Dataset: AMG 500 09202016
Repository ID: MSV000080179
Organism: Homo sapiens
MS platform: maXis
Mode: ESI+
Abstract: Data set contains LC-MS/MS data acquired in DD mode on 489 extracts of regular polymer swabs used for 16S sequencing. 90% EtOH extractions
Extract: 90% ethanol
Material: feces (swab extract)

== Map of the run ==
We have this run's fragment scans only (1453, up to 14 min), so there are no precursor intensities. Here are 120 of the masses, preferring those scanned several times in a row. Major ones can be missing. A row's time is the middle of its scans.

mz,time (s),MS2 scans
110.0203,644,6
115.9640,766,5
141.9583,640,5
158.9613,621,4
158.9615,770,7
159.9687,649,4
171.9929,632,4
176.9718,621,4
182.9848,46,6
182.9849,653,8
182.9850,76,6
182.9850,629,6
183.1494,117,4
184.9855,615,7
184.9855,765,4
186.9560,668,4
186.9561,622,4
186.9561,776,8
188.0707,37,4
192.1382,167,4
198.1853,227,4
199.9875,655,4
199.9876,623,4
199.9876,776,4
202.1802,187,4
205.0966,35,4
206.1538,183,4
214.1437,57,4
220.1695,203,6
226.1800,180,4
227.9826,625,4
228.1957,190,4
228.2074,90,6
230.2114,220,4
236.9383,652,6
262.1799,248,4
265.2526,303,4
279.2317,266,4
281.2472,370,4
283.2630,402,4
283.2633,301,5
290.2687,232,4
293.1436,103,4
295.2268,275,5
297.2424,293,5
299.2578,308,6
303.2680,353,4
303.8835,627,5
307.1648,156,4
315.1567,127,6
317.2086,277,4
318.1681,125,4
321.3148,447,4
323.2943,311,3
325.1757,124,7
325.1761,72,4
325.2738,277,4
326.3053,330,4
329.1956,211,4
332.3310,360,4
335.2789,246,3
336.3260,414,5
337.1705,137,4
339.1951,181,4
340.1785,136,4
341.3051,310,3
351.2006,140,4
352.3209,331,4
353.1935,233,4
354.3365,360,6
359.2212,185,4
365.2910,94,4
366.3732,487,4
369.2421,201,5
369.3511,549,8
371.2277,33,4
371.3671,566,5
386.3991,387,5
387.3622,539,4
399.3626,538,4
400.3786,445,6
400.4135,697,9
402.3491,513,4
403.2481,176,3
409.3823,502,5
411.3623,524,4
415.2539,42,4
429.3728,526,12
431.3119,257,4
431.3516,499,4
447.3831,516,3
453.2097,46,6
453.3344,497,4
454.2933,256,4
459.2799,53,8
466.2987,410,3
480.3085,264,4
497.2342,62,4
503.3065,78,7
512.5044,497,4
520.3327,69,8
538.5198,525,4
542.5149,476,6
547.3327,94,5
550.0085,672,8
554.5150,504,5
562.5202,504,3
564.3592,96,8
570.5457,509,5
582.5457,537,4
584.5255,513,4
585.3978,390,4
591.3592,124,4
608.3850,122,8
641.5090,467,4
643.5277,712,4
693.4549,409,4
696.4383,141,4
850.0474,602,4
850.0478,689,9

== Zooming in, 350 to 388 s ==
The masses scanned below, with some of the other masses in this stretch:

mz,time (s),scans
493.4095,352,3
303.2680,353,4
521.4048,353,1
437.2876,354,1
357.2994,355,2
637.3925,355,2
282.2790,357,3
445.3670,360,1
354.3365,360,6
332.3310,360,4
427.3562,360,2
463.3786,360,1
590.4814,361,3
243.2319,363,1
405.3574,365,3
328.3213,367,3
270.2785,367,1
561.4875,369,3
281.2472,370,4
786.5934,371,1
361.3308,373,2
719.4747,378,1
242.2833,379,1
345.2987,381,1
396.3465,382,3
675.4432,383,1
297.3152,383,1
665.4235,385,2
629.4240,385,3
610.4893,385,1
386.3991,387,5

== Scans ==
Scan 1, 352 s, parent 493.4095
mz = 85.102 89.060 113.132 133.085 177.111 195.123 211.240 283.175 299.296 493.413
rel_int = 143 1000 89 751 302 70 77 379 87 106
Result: C27H57O7+; most likely C27H56O7 as [M+H]+. No structure assigned. This scan alone may not settle the call. Estimated probability 0.87.
Chance of each structure for C27H56O7 [M+H]+:
  0.36 CCCCCCCCCCCCCCCOCCOCCOCCOCCOCCOCCO
  0.64 something else
Peak assignments:
  m/z 493.413 C27H57O7+ precursor
  m/z 283.175 C12H27O7+
  m/z 195.123 C8H19O5+
  m/z 113.132 C8H17+
  m/z 85.102 C6H13+

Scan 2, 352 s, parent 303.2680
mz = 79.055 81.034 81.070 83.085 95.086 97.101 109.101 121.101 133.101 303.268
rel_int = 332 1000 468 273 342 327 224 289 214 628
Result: Ion formula C21H35O+; adduct and structure open. Estimated probability 1.00.
Chance of each structure for C21H34O [M+H]+:
  0.11 2-[(8Z,11Z)-heptadeca-8,11-dienyl]furan, CCCCCC=CCC=CCCCCCCCc1ccco1
  0.89 something else
Peak assignments:
  m/z 303.268 C21H35O+ precursor
  m/z 133.101 C10H13+
  m/z 121.101 C9H13+
  m/z 109.101 C8H13+
  m/z 97.101 C7H13+
  m/z 95.086 C7H11+
  m/z 83.085 C6H11+
  m/z 81.070 C6H9+
  m/z 81.034 C5H5O+
  m/z 79.055 C6H7+

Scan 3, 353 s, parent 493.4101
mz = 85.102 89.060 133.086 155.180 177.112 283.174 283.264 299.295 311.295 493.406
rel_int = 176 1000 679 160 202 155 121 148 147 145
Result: [M+H]+ of C27H56O7; a weak lead is CCCCCCCCCCCCCCCOCCOCCOCCOCCOCCOCCO or something close to it. Estimated probability 0.51. Likely class: Organooxygen compounds.
Peak assignments:
  m/z 493.406 C27H57O7+ precursor
  m/z 299.295 C19H39O2+
  m/z 283.174 C12H27O7+
  m/z 155.180 C11H23+
  m/z 85.102 C6H13+

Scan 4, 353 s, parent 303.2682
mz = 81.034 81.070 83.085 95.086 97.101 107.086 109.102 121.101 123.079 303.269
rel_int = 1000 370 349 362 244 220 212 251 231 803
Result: Ion formula C21H35O+; adduct and structure open. Estimated probability 1.00.
Chance of each structure for C21H34O [M+H]+:
  0.11 2-[(8Z,11Z)-heptadeca-8,11-dienyl]furan, CCCCCC=CCC=CCCCCCCCc1ccco1
  0.89 something else
Peak assignments:
  m/z 303.269 C21H35O+ precursor
  m/z 121.101 C9H13+
  m/z 109.102 C8H13+
  m/z 107.086 C8H11+
  m/z 97.101 C7H13+
  m/z 95.086 C7H11+
  m/z 83.085 C6H11+
  m/z 81.070 C6H9+
  m/z 81.034 C5H5O+

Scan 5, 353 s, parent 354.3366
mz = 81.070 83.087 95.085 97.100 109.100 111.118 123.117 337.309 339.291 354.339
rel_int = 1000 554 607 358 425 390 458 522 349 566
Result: Neutral losses: NH3 to 337.309. By mass alone: 123.117 C9H15+, 95.085 C7H11+, 81.070 C6H9+. No formula scored well. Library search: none.

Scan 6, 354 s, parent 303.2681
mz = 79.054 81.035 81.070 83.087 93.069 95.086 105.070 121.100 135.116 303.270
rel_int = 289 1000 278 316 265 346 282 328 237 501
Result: By mass alone: 105.070 C8H9+, 95.086 C7H11+, 81.070 C6H9+, 79.054 C6H7+. No formula scored well. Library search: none.

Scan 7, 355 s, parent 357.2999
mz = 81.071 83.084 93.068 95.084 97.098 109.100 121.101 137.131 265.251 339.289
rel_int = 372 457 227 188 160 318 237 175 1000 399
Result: Ion formula C21H41O4+; adduct and structure open. This scan alone may not settle the call.

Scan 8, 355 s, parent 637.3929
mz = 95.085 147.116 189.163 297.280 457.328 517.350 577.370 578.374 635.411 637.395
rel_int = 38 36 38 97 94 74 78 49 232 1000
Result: Tentative composition C35H57O10+.

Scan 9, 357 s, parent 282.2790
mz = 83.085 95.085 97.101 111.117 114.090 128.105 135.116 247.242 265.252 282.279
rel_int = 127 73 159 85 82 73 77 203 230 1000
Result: A weak lead: FA 18:1 amide, C18H35NO, [M+H]+. Estimated probability 0.52.
Peak assignments:
  m/z 282.279 C18H36NO+ precursor
  m/z 265.252 C18H33O+ (loss of NH3)
  m/z 247.242 C18H31+ (loss of H2O + NH3)
  m/z 135.116 C10H15+
  m/z 114.090 C6H12NO+
  m/z 111.117 C8H15+
  m/z 97.101 C7H13+
  m/z 95.085 C7H11+
  m/z 83.085 C6H11+

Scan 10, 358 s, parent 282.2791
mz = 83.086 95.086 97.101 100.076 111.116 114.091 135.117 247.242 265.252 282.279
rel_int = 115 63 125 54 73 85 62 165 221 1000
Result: A weak lead: FA 18:1 amide, C18H35NO, [M+H]+. Estimated probability 0.52.
Peak assignments:
  m/z 282.279 C18H36NO+ precursor
  m/z 265.252 C18H33O+ (loss of NH3)
  m/z 247.242 C18H31+ (loss of H2O + NH3)
  m/z 135.117 C10H15+
  m/z 114.091 C6H12NO+
  m/z 111.116 C8H15+
  m/z 100.076 C5H10NO+
  m/z 97.101 C7H13+
  m/z 95.086 C7H11+
  m/z 83.086 C6H11+

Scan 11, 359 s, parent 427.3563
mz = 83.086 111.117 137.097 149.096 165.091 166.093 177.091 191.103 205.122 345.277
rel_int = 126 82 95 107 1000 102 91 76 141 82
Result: Formula candidates: C29H47O2+, score 0.74. Under C29H47O2+: fragments: 205.122 C13H17O2+, 177.091 C11H13O2+, 165.091 C10H13O2+, 149.096 C10H13O+, 111.117 C8H15+, 83.086 C6H11+. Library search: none.

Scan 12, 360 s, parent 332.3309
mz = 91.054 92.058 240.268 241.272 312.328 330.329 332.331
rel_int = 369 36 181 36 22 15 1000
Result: Likely Benzyl-dimethyl-tetradecylammonium, CCCCCCCCCCCCCC[N+](C)(C)Cc1ccccc1 or a close isomer (C23H42N, [M]+). This scan alone may not settle the call. Estimated probability 0.77.
Chance of each structure:
  0.30 Benzyl-dimethyl-tetradecylammonium, CCCCCCCCCCCCCC[N+](C)(C)Cc1ccccc1 as [M]+
  0.03 Piptamine(antibiotic), CCCCCCCCCCCCCCCN(C)Cc1ccccc1 as [M+H]+
  0.67 something else
Peak assignments:
  m/z 332.331 C23H42N+ precursor
  m/z 240.268 C16H34N+ (loss of C7H8)
  m/z 91.054 C7H7+

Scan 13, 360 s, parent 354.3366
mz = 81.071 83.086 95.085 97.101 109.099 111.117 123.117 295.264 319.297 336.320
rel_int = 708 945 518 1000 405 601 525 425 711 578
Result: Ion formula C22H44NO2+; adduct and structure open.

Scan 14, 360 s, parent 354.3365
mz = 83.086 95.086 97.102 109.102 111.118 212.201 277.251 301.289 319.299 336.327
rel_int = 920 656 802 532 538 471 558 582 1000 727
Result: Ion formula C22H44NO2+; adduct and structure open. Estimated probability 1.00.
Peak assignments:
  m/z 336.327 C22H42NO+ (loss of H2O)
  m/z 319.299 C22H39O+ (loss of H2O + NH3)
  m/z 301.289 C22H37+ (loss of 2 H2O + NH3)
  m/z 212.201 C13H26NO+
  m/z 111.118 C8H15+
  m/z 109.102 C8H13+
  m/z 95.086 C7H11+
  m/z 83.086 C6H11+

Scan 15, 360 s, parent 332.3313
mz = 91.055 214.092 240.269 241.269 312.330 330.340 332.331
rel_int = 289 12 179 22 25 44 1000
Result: [M]+ of C23H42N; a weak lead is Benzyl-dimethyl-tetradecylammonium, CCCCCCCCCCCCCC[N+](C)(C)Cc1ccccc1 or something close to it. Estimated probability 0.52. Likely class: Benzene and substituted derivatives. This scan alone may not settle the call.
Peak assignments:
  m/z 332.331 C23H42N+ precursor
  m/z 240.269 C16H34N+ (loss of C7H8)
  m/z 91.055 C7H7+

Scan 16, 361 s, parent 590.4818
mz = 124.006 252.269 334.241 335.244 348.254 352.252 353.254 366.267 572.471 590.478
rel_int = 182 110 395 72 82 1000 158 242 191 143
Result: C33H68NO5S+; most likely C33H67NO5S as [M+H]+. No structure assigned. Estimated probability 0.97. Likely class: Fatty Acyls.
Chance of each structure for C33H67NO5S [M+H]+:
  0.18 2-(hexadecanoylamino)-3-hydroxyheptadecane-1-sulfonic acid, CCCCCCCCCCCCCCCC(=O)NC(CS(=O)(=O)O)C(O)CCCCCCCCCCCCCC
  0.82 something else
Peak assignments:
  m/z 590.478 C33H68NO5S+ precursor
  m/z 572.471 C33H66NO4S+ (loss of H2O)
  m/z 366.267 C18H40NO4S+
  m/z 352.252 C17H38NO4S+
  m/z 334.241 C17H36NO3S+
  m/z 252.269 C17H34N+
  m/z 124.006 C2H6NO3S+

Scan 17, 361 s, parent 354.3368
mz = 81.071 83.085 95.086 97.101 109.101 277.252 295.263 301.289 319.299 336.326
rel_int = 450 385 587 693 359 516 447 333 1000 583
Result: C22H44NO2+; most likely C22H43NO2 as [M+H]+. No structure assigned. Estimated probability 0.72.
Peak assignments:
  m/z 336.326 C22H42NO+ (loss of H2O)
  m/z 319.299 C22H39O+ (loss of H2O + NH3)
  m/z 301.289 C22H37+ (loss of 2 H2O + NH3)
  m/z 295.263 C19H35O2+ (loss of C3H9N)
  m/z 277.252 C19H33O+
  m/z 109.101 C8H13+
  m/z 97.101 C7H13+
  m/z 95.086 C7H11+
  m/z 83.085 C6H11+
  m/z 81.071 C6H9+

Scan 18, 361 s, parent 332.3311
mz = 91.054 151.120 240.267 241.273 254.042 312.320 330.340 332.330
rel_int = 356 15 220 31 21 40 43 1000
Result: [M]+ of C23H42N; a weak lead is Benzyl-dimethyl-tetradecylammonium, CCCCCCCCCCCCCC[N+](C)(C)Cc1ccccc1 or something close to it. Estimated probability 0.52. Likely class: Benzene and substituted derivatives. This scan alone may not settle the call.
Peak assignments:
  m/z 332.330 C23H42N+ precursor
  m/z 91.054 C7H7+

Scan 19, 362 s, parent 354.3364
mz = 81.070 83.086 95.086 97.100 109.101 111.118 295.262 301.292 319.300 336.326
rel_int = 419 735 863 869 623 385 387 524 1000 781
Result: Ion formula C22H44NO2+; adduct and structure open. Estimated probability 0.99.
Peak assignments:
  m/z 336.326 C22H42NO+ (loss of H2O)
  m/z 319.300 C22H39O+ (loss of H2O + NH3)
  m/z 295.262 C19H35O2+ (loss of C3H9N)
  m/z 111.118 C8H15+
  m/z 109.101 C8H13+
  m/z 95.086 C7H11+
  m/z 83.086 C6H11+
  m/z 81.070 C6H9+

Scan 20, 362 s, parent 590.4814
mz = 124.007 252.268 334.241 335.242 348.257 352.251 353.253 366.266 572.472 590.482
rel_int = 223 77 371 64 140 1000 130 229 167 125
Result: C33H68NO5S+; most likely C33H67NO5S as [M+H]+. No structure assigned. Estimated probability 0.97. Likely class: Fatty Acyls.
Chance of each structure for C33H67NO5S [M+H]+:
  0.18 2-(hexadecanoylamino)-3-hydroxyheptadecane-1-sulfonic acid, CCCCCCCCCCCCCCCC(=O)NC(CS(=O)(=O)O)C(O)CCCCCCCCCCCCCC
  0.82 something else
Peak assignments:
  m/z 590.482 C33H68NO5S+ precursor
  m/z 572.472 C33H66NO4S+ (loss of H2O)
  m/z 366.266 C18H40NO4S+
  m/z 352.251 C17H38NO4S+
  m/z 348.257 C18H38NO3S+
  m/z 334.241 C17H36NO3S+
  m/z 252.268 C17H34N+
  m/z 124.007 C2H6NO3S+

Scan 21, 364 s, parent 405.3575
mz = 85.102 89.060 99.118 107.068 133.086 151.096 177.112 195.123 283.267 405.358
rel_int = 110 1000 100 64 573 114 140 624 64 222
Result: [M+H]+ of C23H48O5; a weak lead is 2-[2-[2-(2-pentadecoxyethoxy)ethoxy]ethoxy]ethanol, CCCCCCCCCCCCCCCOCCOCCOCCOCCO or something close to it. Estimated probability 0.67. Likely class: Organooxygen compounds.
Peak assignments:
  m/z 405.358 C23H49O5+ precursor
  m/z 195.123 C8H19O5+
  m/z 151.096 C6H15O4+
  m/z 99.118 C7H15+
  m/z 85.102 C6H13+

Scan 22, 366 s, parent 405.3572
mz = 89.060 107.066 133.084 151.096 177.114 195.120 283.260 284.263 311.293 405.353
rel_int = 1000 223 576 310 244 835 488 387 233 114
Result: Ion formula C23H49O5+; adduct and structure open. This scan alone may not settle the call. Much of the strong signal is not assigned to this ion.

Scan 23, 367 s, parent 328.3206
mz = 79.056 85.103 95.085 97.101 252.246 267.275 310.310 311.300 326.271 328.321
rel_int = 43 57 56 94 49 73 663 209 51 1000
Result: C20H42NO2+; most likely C20H41NO2 as [M+H]+. No structure assigned. Estimated probability 0.90.
Chance of each structure for C20H41NO2 [M+H]+:
  0.26 NAE 18:0, CCCCCCCCCCCCCCCCCC(=O)NCCO
  0.74 something else
Peak assignments:
  m/z 328.321 C20H42NO2+ precursor
  m/z 310.310 C20H40NO+ (loss of H2O)
  m/z 97.101 C7H13+
  m/z 95.085 C7H11+

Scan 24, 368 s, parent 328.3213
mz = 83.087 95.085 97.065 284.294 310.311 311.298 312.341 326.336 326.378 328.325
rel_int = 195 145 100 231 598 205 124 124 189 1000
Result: Neutral losses: H2O to 310.311. By mass alone: 97.065 C6H9O+, 95.085 C7H11+. No formula scored well. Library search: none.

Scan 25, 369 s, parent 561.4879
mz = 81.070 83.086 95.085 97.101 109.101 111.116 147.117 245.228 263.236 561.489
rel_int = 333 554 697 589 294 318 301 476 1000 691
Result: Ion formula C36H65O4+; adduct and structure open. Estimated probability 1.00. Likely class: Fatty Acyls.
Peak assignments:
  m/z 561.489 C36H65O4+ precursor
  m/z 263.236 C18H31O+
  m/z 147.117 C11H15+
  m/z 111.116 C8H15+
  m/z 109.101 C8H13+
  m/z 97.101 C7H13+
  m/z 95.085 C7H11+
  m/z 83.086 C6H11+
  m/z 81.070 C6H9+

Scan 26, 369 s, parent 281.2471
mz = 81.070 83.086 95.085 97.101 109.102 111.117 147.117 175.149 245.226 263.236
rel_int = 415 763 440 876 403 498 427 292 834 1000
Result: C18H33O2+; most likely C18H32O2 as [M+H]+. No structure assigned. Estimated probability 0.83. Likely class: Fatty Acyls.
Peak assignments:
  m/z 263.236 C18H31O+ (loss of H2O)
  m/z 245.226 C18H29+ (loss of 2 H2O)
  m/z 147.117 C11H15+
  m/z 111.117 C8H15+
  m/z 109.102 C8H13+
  m/z 97.101 C7H13+
  m/z 95.085 C7H11+
  m/z 83.086 C6H11+
  m/z 81.070 C6H9+

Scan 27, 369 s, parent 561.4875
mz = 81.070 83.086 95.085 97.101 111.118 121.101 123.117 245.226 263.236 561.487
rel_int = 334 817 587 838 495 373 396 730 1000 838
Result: Comes out with scan 26, and together they fit one molecule, C18H32O2, as [M+H]+ there and [2M+H]+ here. So this ion is probably C36H65O4+.
Peak assignments:
  m/z 561.487 C36H65O4+ precursor
  m/z 263.236 C18H31O+
  m/z 245.226 C18H29+
  m/z 123.117 C9H15+
  m/z 121.101 C9H13+
  m/z 111.118 C8H15+
  m/z 97.101 C7H13+
  m/z 95.085 C7H11+
  m/z 83.086 C6H11+
  m/z 81.070 C6H9+

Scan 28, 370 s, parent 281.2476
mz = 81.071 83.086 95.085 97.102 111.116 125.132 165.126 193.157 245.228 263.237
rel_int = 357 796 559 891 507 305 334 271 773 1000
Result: C18H33O2+; most likely C18H32O2 as [M+H]+. No structure assigned. Estimated probability 0.83. Likely class: Fatty Acyls.
Peak assignments:
  m/z 263.237 C18H31O+ (loss of H2O)
  m/z 125.132 C9H17+
  m/z 97.102 C7H13+
  m/z 95.085 C7H11+
  m/z 83.086 C6H11+

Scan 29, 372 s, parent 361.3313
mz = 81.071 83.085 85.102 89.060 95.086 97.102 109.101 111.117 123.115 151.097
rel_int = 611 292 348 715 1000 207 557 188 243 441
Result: C21H45O4+; most likely C21H44O4 as [M+H]+. No structure assigned. Estimated probability 0.88.
Chance of each structure for C21H44O4 [M+H]+:
  0.45 2-[2-(2-pentadecoxyethoxy)ethoxy]ethanol, CCCCCCCCCCCCCCCOCCOCCOCCO
  0.04 2-[2-[2-(3,7,11-trimethyldodecoxy)ethoxy]ethoxy]ethanol, CC(C)CCCC(C)CCCC(C)CCOCCOCCOCCO
  0.03 CC(C)CCCCCCCCCCCCOCCOCCOCCO (in silico)
  0.48 something else
Peak assignments:
  m/z 151.097 C6H15O4+
  m/z 111.117 C8H15+
  m/z 109.101 C8H13+
  m/z 97.102 C7H13+
  m/z 95.086 C7H11+
  m/z 85.102 C6H13+
  m/z 83.085 C6H11+
  m/z 81.071 C6H9+

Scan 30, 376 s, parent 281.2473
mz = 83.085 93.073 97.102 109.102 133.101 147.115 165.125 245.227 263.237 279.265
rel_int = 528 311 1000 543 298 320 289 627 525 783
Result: Ion formula C18H33O2+; adduct and structure open.

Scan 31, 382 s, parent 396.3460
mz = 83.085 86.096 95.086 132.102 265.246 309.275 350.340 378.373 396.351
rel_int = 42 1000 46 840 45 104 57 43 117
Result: C24H45NO3, seen as [M+H]+: FA 18:1 amide of leucine. Compound class: N-acyl amide.
Peak assignments:
  m/z 396.351 C24H46NO3+ precursor
  m/z 350.340 C23H44NO+ (loss of CH2O2)
  m/z 132.102 C6H14NO2+
  m/z 95.086 C7H11+
  m/z 86.096 C5H12N+
  m/z 83.085 C6H11+

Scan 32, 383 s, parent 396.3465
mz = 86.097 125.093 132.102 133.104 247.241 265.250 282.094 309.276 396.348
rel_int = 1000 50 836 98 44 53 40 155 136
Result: [M+H]+ of FA 18:1 amide of leucine, C24H45NO3. This scan alone may not settle the call. Estimated probability 0.92.
Peak assignments:
  m/z 396.348 C24H46NO3+ precursor
  m/z 132.102 C6H14NO2+
  m/z 86.097 C5H12N+

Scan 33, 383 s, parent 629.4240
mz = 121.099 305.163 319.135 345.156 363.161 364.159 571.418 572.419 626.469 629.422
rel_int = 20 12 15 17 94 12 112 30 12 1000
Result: C32H62NaO10+; most likely C32H62O10 as [M+Na]+. No structure assigned. This scan alone may not settle the call. Estimated probability 0.75.
Chance of each structure for C32H62O10 [M+Na]+:
  0.35 polysorbate 60, CCCCCCCCCCCCCCCCCC(=O)OCCOCC(OCCO)C1OCC(OCCO)C1OCCO
  0.08 CCCCCCCCC=CCCCCCCCC(O)OCCOCC(OCCO)C1OCC(OCCO)C1OCCO
  0.04 CCCCCCCCCCCCCCCCCC(=O)OCCOCCOCCOCCOCCOCCOCC(=O)O
  0.53 something else
Peak assignments:
  m/z 629.422 C32H62NaO10+ precursor
  m/z 571.418 C30H60NaO8+ (loss of C2H2O2)
  m/z 345.156 C16H25O8+
  m/z 319.135 C12H24NaO8+

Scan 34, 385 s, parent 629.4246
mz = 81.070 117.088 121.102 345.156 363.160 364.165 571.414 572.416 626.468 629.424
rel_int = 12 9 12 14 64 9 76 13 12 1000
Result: Tentative composition C32H62NaO10+. This scan alone may not settle the call.

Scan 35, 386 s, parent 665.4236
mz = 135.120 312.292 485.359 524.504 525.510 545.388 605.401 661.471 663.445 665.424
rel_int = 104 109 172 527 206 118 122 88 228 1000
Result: Neutral losses: C2H4O2 to 605.401, C6H12O6 to 485.359. No formula scored well. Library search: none.

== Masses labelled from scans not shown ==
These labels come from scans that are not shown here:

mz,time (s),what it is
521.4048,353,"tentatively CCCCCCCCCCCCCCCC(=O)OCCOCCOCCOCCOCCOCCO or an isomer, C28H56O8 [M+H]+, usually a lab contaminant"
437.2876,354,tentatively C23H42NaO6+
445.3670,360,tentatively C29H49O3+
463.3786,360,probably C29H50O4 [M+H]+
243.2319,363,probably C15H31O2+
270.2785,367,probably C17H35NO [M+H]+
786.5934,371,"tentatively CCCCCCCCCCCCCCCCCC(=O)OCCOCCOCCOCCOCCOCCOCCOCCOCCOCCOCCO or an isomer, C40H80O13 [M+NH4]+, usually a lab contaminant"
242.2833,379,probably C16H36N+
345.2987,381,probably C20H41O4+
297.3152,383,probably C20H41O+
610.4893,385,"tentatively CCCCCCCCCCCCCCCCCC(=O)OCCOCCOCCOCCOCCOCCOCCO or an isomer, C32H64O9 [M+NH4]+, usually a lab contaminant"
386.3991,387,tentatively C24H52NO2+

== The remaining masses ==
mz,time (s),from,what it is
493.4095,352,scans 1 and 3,"tentatively CCCCCCCCCCCCCCCOCCOCCOCCOCCOCCOCCO or an isomer, C27H56O7 [M+H]+, usually a lab contaminant"
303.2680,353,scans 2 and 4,C21H35O+
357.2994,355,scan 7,probably C21H41O4+
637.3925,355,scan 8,tentatively C35H57O10+
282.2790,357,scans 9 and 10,"tentatively FA 18:1 amide, C18H35NO [M+H]+, usually a lab contaminant"
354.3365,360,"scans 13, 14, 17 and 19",probably C22H43NO2 [M+H]+
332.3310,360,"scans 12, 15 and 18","likely Benzyl-dimethyl-tetradecylammonium or an isomer, C23H42N [M]+, usually a lab contaminant"
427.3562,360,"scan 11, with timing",probably [M+H-2H2O]+ of the molecule that gives 463.3786 (C29H50O4)
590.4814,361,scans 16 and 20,probably C33H67NO5S [M+H]+
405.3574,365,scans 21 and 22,"tentatively 2-[2-[2-(2-pentadecoxyethoxy)ethoxy]ethoxy]ethanol or an isomer, C23H48O5 [M+H]+, usually a lab contaminant"
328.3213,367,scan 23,probably C20H41NO2 [M+H]+
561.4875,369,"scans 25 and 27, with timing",probably [2M+H]+ of the molecule that gives 281.2472 (C18H32O2)
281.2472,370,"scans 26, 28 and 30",probably C18H32O2 [M+H]+
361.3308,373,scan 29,probably C21H44O4 [M+H]+
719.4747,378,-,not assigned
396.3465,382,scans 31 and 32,"putatively FA 18:1 amide of leucine, C24H45NO3 [M+H]+"
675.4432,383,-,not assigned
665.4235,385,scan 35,not assigned
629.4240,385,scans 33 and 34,probably C32H62O10 [M+Na]+

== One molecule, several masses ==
- At 360 s, 2 masses probably come from one molecule, C29H50O4: 463.3786 [M+H]+ and 427.3562 [M+H-2H2O]+.
- At 370 s, 2 masses probably come from one molecule, C18H32O2: 281.2472 [M+H]+ and 561.4875 [2M+H]+.